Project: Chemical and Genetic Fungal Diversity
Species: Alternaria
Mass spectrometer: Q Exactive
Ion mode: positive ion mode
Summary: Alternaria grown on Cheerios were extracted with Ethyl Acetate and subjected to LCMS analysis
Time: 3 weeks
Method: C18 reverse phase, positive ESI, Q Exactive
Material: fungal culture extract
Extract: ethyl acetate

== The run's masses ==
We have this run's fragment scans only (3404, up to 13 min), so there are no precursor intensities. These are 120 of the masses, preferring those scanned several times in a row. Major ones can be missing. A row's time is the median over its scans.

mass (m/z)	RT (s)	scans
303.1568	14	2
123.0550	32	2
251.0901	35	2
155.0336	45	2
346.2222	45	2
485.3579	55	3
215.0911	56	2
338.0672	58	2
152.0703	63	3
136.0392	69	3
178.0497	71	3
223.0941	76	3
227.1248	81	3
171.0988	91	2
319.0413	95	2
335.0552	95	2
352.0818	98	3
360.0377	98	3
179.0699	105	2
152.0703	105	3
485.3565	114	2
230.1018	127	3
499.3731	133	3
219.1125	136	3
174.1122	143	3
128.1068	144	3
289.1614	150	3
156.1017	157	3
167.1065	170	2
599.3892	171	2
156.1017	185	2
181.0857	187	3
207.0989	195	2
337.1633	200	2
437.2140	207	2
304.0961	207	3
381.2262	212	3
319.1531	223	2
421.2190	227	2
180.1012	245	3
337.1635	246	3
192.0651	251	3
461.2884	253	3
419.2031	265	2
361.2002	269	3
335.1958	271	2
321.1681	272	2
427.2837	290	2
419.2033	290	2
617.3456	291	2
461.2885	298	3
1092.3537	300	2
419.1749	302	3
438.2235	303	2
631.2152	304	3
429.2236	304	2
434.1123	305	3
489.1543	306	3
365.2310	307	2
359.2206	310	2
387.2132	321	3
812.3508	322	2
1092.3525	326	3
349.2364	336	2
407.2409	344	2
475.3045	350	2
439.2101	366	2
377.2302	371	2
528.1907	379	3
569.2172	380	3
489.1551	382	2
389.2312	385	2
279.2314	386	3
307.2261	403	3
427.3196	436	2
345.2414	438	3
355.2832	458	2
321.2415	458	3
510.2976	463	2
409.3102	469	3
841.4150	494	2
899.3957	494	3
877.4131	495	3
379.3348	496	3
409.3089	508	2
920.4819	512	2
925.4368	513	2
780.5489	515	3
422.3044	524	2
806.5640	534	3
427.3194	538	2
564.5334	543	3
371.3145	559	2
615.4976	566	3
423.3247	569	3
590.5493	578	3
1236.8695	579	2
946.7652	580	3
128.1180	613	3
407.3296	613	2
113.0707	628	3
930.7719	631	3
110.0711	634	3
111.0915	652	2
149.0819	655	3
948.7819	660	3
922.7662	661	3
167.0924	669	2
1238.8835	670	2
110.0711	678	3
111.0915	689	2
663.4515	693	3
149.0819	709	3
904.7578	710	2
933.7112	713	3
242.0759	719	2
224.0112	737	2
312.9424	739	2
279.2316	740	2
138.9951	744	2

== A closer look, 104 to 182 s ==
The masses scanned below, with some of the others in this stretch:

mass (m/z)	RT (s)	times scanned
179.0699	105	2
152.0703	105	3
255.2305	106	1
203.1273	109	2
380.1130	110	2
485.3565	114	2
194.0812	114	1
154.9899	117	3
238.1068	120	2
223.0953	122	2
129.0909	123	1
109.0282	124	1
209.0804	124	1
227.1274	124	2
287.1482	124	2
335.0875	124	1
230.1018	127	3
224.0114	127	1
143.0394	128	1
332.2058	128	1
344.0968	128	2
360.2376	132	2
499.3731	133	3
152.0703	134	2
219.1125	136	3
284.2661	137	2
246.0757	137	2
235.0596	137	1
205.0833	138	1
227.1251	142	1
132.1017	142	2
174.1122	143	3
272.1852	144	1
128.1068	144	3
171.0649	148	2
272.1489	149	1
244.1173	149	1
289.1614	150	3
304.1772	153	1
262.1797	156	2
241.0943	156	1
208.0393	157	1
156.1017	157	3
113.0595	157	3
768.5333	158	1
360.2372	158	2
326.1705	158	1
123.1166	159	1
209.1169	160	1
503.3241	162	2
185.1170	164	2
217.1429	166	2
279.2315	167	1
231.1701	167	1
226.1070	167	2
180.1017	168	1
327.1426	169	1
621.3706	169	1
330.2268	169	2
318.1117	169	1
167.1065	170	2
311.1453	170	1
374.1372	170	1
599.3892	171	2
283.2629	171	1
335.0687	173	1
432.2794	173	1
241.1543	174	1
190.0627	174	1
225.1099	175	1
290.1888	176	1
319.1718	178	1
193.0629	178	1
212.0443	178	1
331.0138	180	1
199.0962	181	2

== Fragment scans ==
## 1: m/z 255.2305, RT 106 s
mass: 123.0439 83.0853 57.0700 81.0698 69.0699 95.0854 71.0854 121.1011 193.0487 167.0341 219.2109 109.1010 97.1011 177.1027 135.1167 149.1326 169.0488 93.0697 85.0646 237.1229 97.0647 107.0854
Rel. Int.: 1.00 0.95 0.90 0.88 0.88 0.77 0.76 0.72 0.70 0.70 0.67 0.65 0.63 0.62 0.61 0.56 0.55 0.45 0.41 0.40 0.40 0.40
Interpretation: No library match. Formula: undetermined. Small ions: 109.1010 C8H13+, 97.1011 C7H13+, 97.0647 C6H9O+, 95.0854 C7H11+, 85.0646 C5H9O+, 83.0853 C6H11+, 81.0698 C6H9+, 71.0854 C5H11+, 69.0699 C5H9+, 57.0700 C4H9+.

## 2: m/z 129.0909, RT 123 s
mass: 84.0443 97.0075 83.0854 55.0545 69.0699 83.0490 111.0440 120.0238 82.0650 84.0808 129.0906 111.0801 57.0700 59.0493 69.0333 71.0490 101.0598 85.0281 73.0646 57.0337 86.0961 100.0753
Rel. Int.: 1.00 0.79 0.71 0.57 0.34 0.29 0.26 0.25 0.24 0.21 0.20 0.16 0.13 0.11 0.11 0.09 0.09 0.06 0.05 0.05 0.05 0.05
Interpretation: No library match. Formula: undetermined. Neutral losses: H2O to 111.0801, CH2O2 to 83.0854, C2H6O to 83.0490, C2H4O2 to 69.0699. Small ions: 111.0801 C7H11O+, 101.0598 C5H9O2+, 85.0281 C4H5O2+, 84.0808 C5H10N+, 84.0443 C4H6NO+, 83.0854 C6H11+, 83.0490 C5H7O+, 82.0650 C5H8N+, 73.0646 C4H9O+, 71.0490 C4H7O+, 69.0699 C5H9+, 69.0333 C4H5O+, 59.0493 C3H7O+, 57.0700 C4H9+, 57.0337 C3H5O+, 55.0545 C4H7+.

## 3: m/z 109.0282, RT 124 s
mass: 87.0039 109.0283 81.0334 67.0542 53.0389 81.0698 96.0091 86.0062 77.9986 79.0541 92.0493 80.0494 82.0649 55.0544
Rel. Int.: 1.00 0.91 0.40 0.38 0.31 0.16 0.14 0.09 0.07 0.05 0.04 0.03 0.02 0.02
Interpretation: Composition C6H5O2+; not identified further.

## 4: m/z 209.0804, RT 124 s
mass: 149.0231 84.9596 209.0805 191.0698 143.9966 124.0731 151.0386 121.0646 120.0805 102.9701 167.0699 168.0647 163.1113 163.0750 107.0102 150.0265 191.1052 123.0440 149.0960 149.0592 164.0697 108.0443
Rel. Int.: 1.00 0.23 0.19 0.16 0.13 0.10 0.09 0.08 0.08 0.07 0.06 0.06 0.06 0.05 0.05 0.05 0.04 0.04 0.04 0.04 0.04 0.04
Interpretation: Likely formula C11H12O4 ([M+H]+, ion C11H13O4+). (p = 0.85).
Assigned peaks: 209.0805 = C11H13O4+ precursor; 191.0698 = C11H11O3+ (loss of H2O); 167.0699 = C9H11O3+ (loss of C2H2O); 163.0750 = C10H11O2+ (loss of CH2O2); 151.0386 = C8H7O3+ (loss of C3H6O); 149.0231 = C8H5O3+ (loss of C3H8O); 123.0440 = C7H7O2+ (loss of C4H6O2); 121.0646 = C8H9O+ (loss of C3H4O3)

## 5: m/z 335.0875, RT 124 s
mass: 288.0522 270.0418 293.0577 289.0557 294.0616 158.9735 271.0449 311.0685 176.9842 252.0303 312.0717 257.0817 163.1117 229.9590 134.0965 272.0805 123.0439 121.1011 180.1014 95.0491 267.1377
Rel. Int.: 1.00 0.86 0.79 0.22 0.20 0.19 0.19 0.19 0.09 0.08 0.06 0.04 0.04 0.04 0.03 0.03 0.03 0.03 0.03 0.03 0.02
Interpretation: Likely calcium adduct ion: CaC11H21NO8+. (p = 0.54)

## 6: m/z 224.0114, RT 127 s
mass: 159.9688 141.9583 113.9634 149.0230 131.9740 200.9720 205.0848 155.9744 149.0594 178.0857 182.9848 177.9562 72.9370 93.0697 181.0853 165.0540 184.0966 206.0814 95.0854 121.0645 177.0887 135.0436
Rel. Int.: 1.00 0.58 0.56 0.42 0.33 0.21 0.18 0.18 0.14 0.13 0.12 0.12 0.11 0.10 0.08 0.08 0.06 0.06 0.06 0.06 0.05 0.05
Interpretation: Likely iron adduct ion: FeC7H10N3O2+. (p = 0.88)

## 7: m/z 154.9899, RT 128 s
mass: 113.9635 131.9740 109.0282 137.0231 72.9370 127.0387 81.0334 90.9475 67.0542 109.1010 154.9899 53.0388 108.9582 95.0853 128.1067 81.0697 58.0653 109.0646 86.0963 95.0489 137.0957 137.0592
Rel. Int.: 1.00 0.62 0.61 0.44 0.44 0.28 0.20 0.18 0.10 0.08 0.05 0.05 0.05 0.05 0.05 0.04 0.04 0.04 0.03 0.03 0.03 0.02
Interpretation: Likely iron adduct ion: FeC4H7N2O+. (p = 0.93)

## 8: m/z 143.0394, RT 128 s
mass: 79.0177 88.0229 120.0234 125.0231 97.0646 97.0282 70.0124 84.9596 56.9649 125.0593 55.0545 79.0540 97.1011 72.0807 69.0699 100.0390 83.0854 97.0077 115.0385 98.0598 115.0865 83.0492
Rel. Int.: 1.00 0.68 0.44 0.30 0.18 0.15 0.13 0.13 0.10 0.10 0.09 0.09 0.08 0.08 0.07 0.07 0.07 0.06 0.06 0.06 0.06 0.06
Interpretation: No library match. Formula: undetermined. Small ions: 98.0598 C5H8NO+, 97.0646 C6H9O+, 83.0492 C5H7O+, 79.0540 C6H7+, 69.0699 C5H9+.

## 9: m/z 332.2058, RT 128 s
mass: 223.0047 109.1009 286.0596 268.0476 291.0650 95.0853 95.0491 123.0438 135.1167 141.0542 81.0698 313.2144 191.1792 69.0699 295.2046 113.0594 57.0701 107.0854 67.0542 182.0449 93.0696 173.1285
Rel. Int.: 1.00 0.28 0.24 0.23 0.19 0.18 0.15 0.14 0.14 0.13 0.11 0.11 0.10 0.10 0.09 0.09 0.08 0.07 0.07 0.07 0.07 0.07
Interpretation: Tentative composition C16H30NO6+. A better scan would help confirm this.

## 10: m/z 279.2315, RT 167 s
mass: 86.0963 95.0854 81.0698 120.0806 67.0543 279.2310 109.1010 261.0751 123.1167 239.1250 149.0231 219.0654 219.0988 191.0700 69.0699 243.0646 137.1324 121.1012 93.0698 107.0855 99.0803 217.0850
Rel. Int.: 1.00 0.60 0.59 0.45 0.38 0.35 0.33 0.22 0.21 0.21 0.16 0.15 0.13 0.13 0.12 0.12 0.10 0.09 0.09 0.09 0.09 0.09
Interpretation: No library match. Formula: undetermined. Small ions: 137.1324 C10H17+, 123.1167 C9H15+, 121.1012 C9H13+, 109.1010 C8H13+, 107.0855 C8H11+, 99.0803 C6H11O+, 95.0854 C7H11+, 93.0698 C7H9+, 86.0963 C5H12N+, 81.0698 C6H9+, 69.0699 C5H9+, 67.0543 C5H7+.

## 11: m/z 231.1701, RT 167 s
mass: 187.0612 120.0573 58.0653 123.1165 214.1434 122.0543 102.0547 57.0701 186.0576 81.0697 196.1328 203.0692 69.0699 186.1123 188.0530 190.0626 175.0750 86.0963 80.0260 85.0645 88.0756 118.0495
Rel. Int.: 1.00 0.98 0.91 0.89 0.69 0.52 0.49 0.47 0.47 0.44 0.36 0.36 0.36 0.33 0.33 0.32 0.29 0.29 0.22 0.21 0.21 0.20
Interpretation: Likely formula C11H19NO3 ([M+NH4]+, ion C11H23N2O3+). (p = 0.72).
Assigned peaks: 214.1434 = C11H20NO3+ (loss of NH3); 196.1328 = C11H18NO2+ (loss of H2O + NH3); 186.1123 = C9H16NO3+ (loss of C2H7N); 123.1165 = C9H15+ (loss of C2H8N2O3); 120.0573 = C8H8O+•; 118.0495 = C4H8NO3+ (loss of C7H15N); 102.0547 = C4H8NO2+ (loss of C7H15NO); 88.0756 = C4H10NO+ (loss of C7H13NO2); 86.0963 = C5H12N+ (loss of C6H11NO3); 85.0645 = C5H9O+ (loss of C6H14N2O2); 81.0697 = C6H9+ (loss of C5H14N2O3); 80.0260 = C5H4O+•; 69.0699 = C5H9+ (loss of C6H14N2O3); 58.0653 = C3H8N+ (loss of C8H15NO3); 57.0701 = C4H9+ (loss of C7H14N2O3)

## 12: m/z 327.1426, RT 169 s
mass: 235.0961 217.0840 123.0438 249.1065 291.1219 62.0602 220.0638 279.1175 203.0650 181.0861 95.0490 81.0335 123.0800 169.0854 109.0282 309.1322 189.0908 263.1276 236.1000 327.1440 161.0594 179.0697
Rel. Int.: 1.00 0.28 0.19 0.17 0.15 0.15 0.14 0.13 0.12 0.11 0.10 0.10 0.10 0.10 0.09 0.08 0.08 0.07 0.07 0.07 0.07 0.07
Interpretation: Likely formula C16H22O7 ([M+H]+, ion C16H23O7+). A better scan would help confirm this. (p = 0.87).
Assigned peaks: 327.1440 = C16H23O7+ precursor; 309.1322 = C16H21O6+ (loss of H2O); 291.1219 = C16H19O5+ (loss of 2 H2O); 263.1276 = C15H19O4+ (loss of CH2O2 + H2O); 235.0961 = C13H15O4+ (loss of C3H8O3); 189.0908 = C12H13O2+ (loss of C4H10O5); 181.0861 = C10H13O3+ (loss of C6H10O4); 179.0697 = C10H11O3+ (loss of C6H12O4); 169.0854 = C9H13O3+ (loss of C7H10O4); 161.0594 = C10H9O2+ (loss of C6H14O5); 123.0800 = C8H11O+; 123.0438 = C7H7O2+; 109.0282 = C6H5O2+; 95.0490 = C6H7O+; 81.0335 = C5H5O+

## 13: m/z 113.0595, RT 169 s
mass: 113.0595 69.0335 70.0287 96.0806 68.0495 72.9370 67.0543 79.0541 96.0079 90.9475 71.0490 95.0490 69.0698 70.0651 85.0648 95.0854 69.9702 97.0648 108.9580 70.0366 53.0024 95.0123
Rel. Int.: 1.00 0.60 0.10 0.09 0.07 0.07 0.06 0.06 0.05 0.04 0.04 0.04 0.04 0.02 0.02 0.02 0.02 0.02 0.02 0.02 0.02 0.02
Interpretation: [M+H-H2O]+ of C6H10O3; best candidate, uncertain: (Hydroxyethyl)methacrylate, C=C(C)C(=O)OCCO. (p = 0.65).
Assigned peaks: 113.0595 = C6H9O2+ precursor; 95.0490 = C6H7O+ (loss of H2O); 85.0648 = C5H9O+ (loss of CO); 71.0490 = C4H7O+ (loss of C2H2O); 69.0698 = C5H9+ (loss of CO2); 69.0335 = C4H5O+ (loss of C2H4O); 67.0543 = C5H7+ (loss of CH2O2)
Structure candidates for C6H10O3 [M+H-H2O]+, most likely first: (Hydroxyethyl)methacrylate, C=C(C)C(=O)OCCO, p=65%; none of these, p=35%

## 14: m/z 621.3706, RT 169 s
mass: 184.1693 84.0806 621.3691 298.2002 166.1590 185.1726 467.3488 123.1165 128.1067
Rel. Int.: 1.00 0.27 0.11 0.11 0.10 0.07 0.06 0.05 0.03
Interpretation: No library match. Formula: undetermined. Small ions: 166.1590 C11H20N+, 123.1165 C9H15+, 84.0806 C5H10N+.

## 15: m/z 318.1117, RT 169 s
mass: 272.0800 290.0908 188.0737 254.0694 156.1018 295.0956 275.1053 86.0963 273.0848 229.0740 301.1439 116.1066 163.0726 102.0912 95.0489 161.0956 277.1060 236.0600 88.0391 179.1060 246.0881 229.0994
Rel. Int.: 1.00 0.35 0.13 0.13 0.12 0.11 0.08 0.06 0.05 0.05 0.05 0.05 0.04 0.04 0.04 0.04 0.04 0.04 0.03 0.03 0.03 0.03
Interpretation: Likely iron adduct ion: FeC13H26O5+. (p = 0.54)

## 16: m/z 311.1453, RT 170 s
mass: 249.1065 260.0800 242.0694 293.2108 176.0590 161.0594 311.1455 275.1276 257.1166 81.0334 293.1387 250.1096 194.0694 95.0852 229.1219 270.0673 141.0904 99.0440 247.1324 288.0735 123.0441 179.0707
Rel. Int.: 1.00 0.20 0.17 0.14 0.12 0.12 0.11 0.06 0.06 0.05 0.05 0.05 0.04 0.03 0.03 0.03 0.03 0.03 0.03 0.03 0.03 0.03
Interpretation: Tentative composition C14H24NaO6+. Another ion of the same compound would help confirm this. Some main peaks are unassigned, so the spectrum may be mixed.

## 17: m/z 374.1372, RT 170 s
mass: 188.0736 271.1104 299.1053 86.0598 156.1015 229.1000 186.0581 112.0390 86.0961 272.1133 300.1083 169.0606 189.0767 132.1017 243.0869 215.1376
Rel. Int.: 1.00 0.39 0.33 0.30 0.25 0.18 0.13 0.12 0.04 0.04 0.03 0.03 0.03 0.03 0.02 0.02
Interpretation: Likely formula C15H23N3O6S ([M+H]+, ion C15H24N3O6S+). (p = 0.83). Class: Carboxylic acids and derivatives.
Assigned peaks: 299.1053 = C13H19N2O4S+ (loss of C2H5NO2); 271.1104 = C12H19N2O3S+ (loss of C3H5NO3); 229.1000 = C10H17N2O2S+ (loss of C5H7NO4); 188.0736 = C8H14NO2S+ (loss of C7H10N2O4); 186.0581 = C8H12NO2S+ (loss of C7H12N2O4); 156.1015 = C8H14NO2+; 112.0390 = C5H6NO2+; 86.0961 = C5H12N+; 86.0598 = C4H8NO+

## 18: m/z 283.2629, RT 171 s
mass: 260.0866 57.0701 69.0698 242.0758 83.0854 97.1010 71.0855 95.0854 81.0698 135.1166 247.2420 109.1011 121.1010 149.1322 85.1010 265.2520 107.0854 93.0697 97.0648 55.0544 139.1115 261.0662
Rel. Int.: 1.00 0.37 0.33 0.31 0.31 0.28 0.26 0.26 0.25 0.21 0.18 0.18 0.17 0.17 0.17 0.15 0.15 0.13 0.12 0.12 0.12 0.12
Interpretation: Composition C18H35O2+; not identified further. (p = 1.00).
Assigned peaks: 265.2520 = C18H33O+ (loss of H2O); 247.2420 = C18H31+ (loss of 2 H2O); 149.1322 = C11H17+; 139.1115 = C9H15O+ (loss of C9H20O); 135.1166 = C10H15+; 121.1010 = C9H13+; 109.1011 = C8H13+ (loss of C10H22O2); 107.0854 = C8H11+; 97.1010 = C7H13+ (loss of C11H22O2); 97.0648 = C6H9O+ (loss of C12H26O); 95.0854 = C7H11+ (loss of C11H24O2); 93.0697 = C7H9+; 85.1010 = C6H13+ (loss of C12H22O2); 83.0854 = C6H11+; 81.0698 = C6H9+; 71.0855 = C5H11+; 69.0698 = C5H9+; 57.0701 = C4H9+; 55.0544 = C4H7+

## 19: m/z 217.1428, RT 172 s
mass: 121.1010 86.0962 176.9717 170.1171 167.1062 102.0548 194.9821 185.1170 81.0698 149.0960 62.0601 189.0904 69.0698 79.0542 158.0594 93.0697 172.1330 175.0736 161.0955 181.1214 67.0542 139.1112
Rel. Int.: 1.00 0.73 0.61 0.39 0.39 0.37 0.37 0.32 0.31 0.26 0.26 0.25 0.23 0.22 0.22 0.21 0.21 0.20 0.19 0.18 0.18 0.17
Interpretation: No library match. Formula: undetermined. Neutral losses: CH4O to 185.1170, 2 H2O to 181.1214. Small ions: 172.1330 C9H18NO2+, 170.1171 C9H16NO2+, 139.1112 C9H15O+, 86.0962 C5H12N+, 81.0698 C6H9+, 69.0698 C5H9+, 67.0542 C5H7+.

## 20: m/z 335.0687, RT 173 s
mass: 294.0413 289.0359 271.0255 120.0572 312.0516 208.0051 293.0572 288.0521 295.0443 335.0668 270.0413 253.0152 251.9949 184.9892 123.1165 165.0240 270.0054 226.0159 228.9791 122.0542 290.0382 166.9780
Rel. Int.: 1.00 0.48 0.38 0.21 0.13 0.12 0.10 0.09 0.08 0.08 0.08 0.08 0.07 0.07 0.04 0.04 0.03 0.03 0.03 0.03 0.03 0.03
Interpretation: Likely iron adduct ion: FeC14H19N2O4+. (p = 0.66)

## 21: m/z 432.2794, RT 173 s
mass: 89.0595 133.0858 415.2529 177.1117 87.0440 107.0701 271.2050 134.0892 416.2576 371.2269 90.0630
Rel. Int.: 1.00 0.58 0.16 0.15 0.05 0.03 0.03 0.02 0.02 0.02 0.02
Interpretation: Likely Nonaethylene glycol, OCCOCCOCCOCCOCCOCCOCCOCCOCCO (C18H38O10, [M+NH4]+). (p = 0.88).
Assigned peaks: 415.2529 = C18H39O10+ (loss of NH3); 177.1117 = C8H17O4+ (*CCOCCOCCOCCO); 133.0858 = C6H13O3+ (*CCOCCOCCO); 89.0595 = C4H9O2+ (*CCOCCO); 87.0440 = C4H7O2+
Structure candidates for C18H38O10 [M+NH4]+, most likely first: Nonaethylene glycol, OCCOCCOCCOCCOCCOCCOCCOCCOCCO, p=88%; none of these, p=12%

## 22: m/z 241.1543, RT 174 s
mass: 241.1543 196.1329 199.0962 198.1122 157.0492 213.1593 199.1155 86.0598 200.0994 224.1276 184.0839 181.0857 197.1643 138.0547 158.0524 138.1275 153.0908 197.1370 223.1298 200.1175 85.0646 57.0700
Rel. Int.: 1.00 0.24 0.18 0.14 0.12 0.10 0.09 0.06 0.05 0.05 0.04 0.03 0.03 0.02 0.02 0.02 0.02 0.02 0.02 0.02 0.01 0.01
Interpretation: Tentative composition C12H21N2O3+. (p = 0.77).
Assigned peaks: 241.1543 = C12H21N2O3+ precursor; 224.1276 = C12H18NO3+ (loss of NH3); 213.1593 = C11H21N2O2+ (loss of CO); 198.1122 = C10H16NO3+ (loss of C2H5N); 197.1643 = C11H21N2O+ (loss of CO2); 196.1329 = C11H18NO2+ (loss of CH3NO); 184.0839 = C8H12N2O3+•; 181.0857 = C10H13O3+ (loss of C2H8N2); 153.0908 = C9H13O2+ (loss of C3H8N2O); 138.1275 = C9H16N+ (loss of C3H5NO3); 138.0547 = C7H8NO2+ (loss of C5H13NO); 86.0598 = C4H8NO+ (loss of C8H13NO2); 85.0646 = C5H9O+ (loss of C7H12N2O2); 57.0700 = C4H9+ (loss of C8H12N2O3)

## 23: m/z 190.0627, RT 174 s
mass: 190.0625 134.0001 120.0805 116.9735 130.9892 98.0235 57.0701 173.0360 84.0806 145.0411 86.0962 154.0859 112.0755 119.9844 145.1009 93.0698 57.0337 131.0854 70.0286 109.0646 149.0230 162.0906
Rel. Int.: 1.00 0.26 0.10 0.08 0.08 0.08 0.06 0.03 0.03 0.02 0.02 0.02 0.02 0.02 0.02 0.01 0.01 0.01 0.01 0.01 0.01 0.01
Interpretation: Likely formula C8H12ClNO2 ([M+H]+, ion C8H13ClNO2+). (p = 0.86).
Assigned peaks: 190.0625 = C8H13ClNO2+ precursor; 173.0360 = C8H10ClO2+ (loss of NH3); 154.0859 = C8H12NO2+ (loss of HCl); 145.0411 = C7H10ClO+ (loss of CH3NO); 134.0001 = C4H5ClNO2+ (loss of C4H8); 130.9892 = C5H4ClO2+ (loss of C3H9N); 120.0805 = C8H10N+; 119.9844 = C3H3ClNO2+ (loss of C5H10); 116.9735 = C4H2ClO2+ (loss of C4H11N); 112.0755 = C6H10NO+ (loss of C2H3ClO); 98.0235 = C4H4NO2+ (loss of C4H9Cl); 93.0698 = C7H9+ (loss of CH4ClNO2); 86.0962 = C5H12N+ (loss of C3HClO2); 84.0806 = C5H10N+ (loss of C3H3ClO2); 70.0286 = C3H4NO+ (loss of C5H9ClO); 57.0701 = C4H9+ (loss of C4H4ClNO2); 57.0337 = C3H5O+ (loss of C5H8ClNO)

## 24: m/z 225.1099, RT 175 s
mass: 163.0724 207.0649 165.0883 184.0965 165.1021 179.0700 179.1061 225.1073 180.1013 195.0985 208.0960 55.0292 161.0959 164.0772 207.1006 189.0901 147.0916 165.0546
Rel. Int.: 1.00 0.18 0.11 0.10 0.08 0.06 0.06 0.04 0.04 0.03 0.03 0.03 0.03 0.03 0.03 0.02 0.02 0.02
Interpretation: Tentative composition C10H18NaO4+. This spectrum alone may not be enough to confirm it. (p = 0.66).
Assigned peaks: 225.1073 = C10H18NaO4+ precursor; 165.0883 = C8H14NaO2+ (loss of C2H4O2); 163.0724 = C8H12NaO2+ (loss of C2H6O2)

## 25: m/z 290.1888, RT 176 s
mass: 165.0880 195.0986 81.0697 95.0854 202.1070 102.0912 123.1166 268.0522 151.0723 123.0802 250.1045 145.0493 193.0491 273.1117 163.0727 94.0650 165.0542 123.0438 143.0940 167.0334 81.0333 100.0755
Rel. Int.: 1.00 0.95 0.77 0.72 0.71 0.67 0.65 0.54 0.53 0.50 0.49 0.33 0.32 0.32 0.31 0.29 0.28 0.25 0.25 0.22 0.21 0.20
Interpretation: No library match. Formula: undetermined. Small ions: 123.1166 C9H15+, 102.0912 C5H12NO+, 100.0755 C5H10NO+, 95.0854 C7H11+, 94.0650 C6H8N+, 81.0697 C6H9+, 81.0333 C5H5O+.

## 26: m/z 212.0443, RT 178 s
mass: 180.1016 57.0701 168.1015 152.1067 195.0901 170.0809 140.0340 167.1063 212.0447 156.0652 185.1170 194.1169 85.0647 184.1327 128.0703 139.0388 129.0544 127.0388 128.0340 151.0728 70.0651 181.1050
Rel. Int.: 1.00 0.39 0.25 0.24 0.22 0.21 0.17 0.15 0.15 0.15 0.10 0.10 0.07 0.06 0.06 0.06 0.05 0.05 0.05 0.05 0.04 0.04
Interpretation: Comes out with scan 23, and together they fit one molecule, C8H12ClNO2, as [M+H]+ there and [M+Na]+ here. So this ion is probably C8H12ClNNaO2+.

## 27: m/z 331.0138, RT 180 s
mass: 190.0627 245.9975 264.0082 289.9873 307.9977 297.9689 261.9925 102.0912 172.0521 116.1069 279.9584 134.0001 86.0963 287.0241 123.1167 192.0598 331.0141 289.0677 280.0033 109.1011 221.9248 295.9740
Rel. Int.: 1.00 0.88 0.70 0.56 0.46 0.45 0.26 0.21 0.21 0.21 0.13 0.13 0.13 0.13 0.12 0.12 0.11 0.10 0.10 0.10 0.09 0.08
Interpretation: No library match. Tentative formulas, best first: C12H12ClN2O5S+, score 0.34. Neutral losses: CO2 to 287.0241. Small ions: 123.1167 C9H15+, 116.1069 C6H14NO+, 109.1011 C8H13+, 102.0912 C5H12NO+, 86.0963 C5H12N+.

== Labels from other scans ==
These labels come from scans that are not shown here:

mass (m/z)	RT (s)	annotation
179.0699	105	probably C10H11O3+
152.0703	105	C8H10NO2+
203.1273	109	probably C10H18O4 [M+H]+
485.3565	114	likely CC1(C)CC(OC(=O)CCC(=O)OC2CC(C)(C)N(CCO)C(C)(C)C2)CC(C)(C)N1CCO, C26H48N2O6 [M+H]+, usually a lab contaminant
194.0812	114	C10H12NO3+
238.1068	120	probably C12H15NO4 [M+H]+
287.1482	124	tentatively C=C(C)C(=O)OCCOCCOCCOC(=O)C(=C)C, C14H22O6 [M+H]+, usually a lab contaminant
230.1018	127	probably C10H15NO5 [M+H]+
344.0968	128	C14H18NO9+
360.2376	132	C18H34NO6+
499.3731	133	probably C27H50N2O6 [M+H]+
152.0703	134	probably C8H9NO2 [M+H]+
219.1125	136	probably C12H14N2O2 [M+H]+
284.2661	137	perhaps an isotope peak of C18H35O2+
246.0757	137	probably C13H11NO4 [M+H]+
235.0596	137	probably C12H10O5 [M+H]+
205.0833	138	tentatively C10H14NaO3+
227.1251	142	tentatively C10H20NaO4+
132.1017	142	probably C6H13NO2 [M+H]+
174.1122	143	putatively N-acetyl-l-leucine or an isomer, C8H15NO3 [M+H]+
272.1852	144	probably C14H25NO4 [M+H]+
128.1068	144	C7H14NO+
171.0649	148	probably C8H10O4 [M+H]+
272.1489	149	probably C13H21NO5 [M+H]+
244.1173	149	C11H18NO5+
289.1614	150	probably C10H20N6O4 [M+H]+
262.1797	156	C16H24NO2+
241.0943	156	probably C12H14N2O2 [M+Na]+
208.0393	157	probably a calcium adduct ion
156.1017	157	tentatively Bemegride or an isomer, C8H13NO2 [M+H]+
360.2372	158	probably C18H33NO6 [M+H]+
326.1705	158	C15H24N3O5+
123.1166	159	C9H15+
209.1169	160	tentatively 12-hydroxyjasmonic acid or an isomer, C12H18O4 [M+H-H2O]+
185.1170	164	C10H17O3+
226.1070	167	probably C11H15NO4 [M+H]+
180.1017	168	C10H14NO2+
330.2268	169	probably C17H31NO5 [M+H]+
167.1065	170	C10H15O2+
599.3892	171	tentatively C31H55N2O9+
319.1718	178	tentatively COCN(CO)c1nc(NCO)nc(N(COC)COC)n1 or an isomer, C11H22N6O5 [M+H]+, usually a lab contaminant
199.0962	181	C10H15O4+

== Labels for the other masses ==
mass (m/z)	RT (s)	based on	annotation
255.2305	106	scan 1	not assigned
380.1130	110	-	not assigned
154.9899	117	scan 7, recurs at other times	probably an iron adduct ion (perhaps background, or a peak's tail)
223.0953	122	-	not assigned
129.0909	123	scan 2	not assigned
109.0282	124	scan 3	probably C6H5O2+
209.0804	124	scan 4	probably C11H12O4 [M+H]+
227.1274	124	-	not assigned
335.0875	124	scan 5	probably a calcium adduct ion
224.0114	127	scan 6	probably an iron adduct ion
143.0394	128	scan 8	not assigned
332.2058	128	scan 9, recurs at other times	tentatively C16H30NO6+ (perhaps background, or a peak's tail)
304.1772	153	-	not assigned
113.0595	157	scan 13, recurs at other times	tentatively (Hydroxyethyl)methacrylate, C6H10O3 [M+H-H2O]+, usually a lab contaminant (perhaps background, or a peak's tail)
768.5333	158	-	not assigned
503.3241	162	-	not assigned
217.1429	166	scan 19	not assigned
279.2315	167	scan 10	not assigned
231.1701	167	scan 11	probably C11H19NO3 [M+NH4]+
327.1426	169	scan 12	probably C16H22O7 [M+H]+
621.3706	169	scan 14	not assigned
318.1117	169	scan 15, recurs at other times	probably an iron adduct ion (perhaps background, or a peak's tail)
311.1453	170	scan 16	tentatively C14H24NaO6+ (the spectrum may be mixed)
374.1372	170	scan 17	probably C15H23N3O6S [M+H]+
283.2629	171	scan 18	C18H35O2+
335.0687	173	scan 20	probably an iron adduct ion
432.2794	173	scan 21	likely Nonaethylene glycol, C18H38O10 [M+NH4]+, usually a lab contaminant
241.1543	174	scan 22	tentatively C12H21N2O3+
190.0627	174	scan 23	probably C8H12ClNO2 [M+H]+
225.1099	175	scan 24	tentatively C10H18NaO4+
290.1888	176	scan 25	not assigned
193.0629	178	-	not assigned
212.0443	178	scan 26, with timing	probably [M+Na]+ of the molecule that gives 190.0627 (C8H12ClNO2)
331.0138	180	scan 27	not assigned

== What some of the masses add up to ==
- At 174 s, 2 masses probably come from one molecule, C8H12ClNO2: 190.0627 [M+H]+ and 212.0443 [M+Na]+.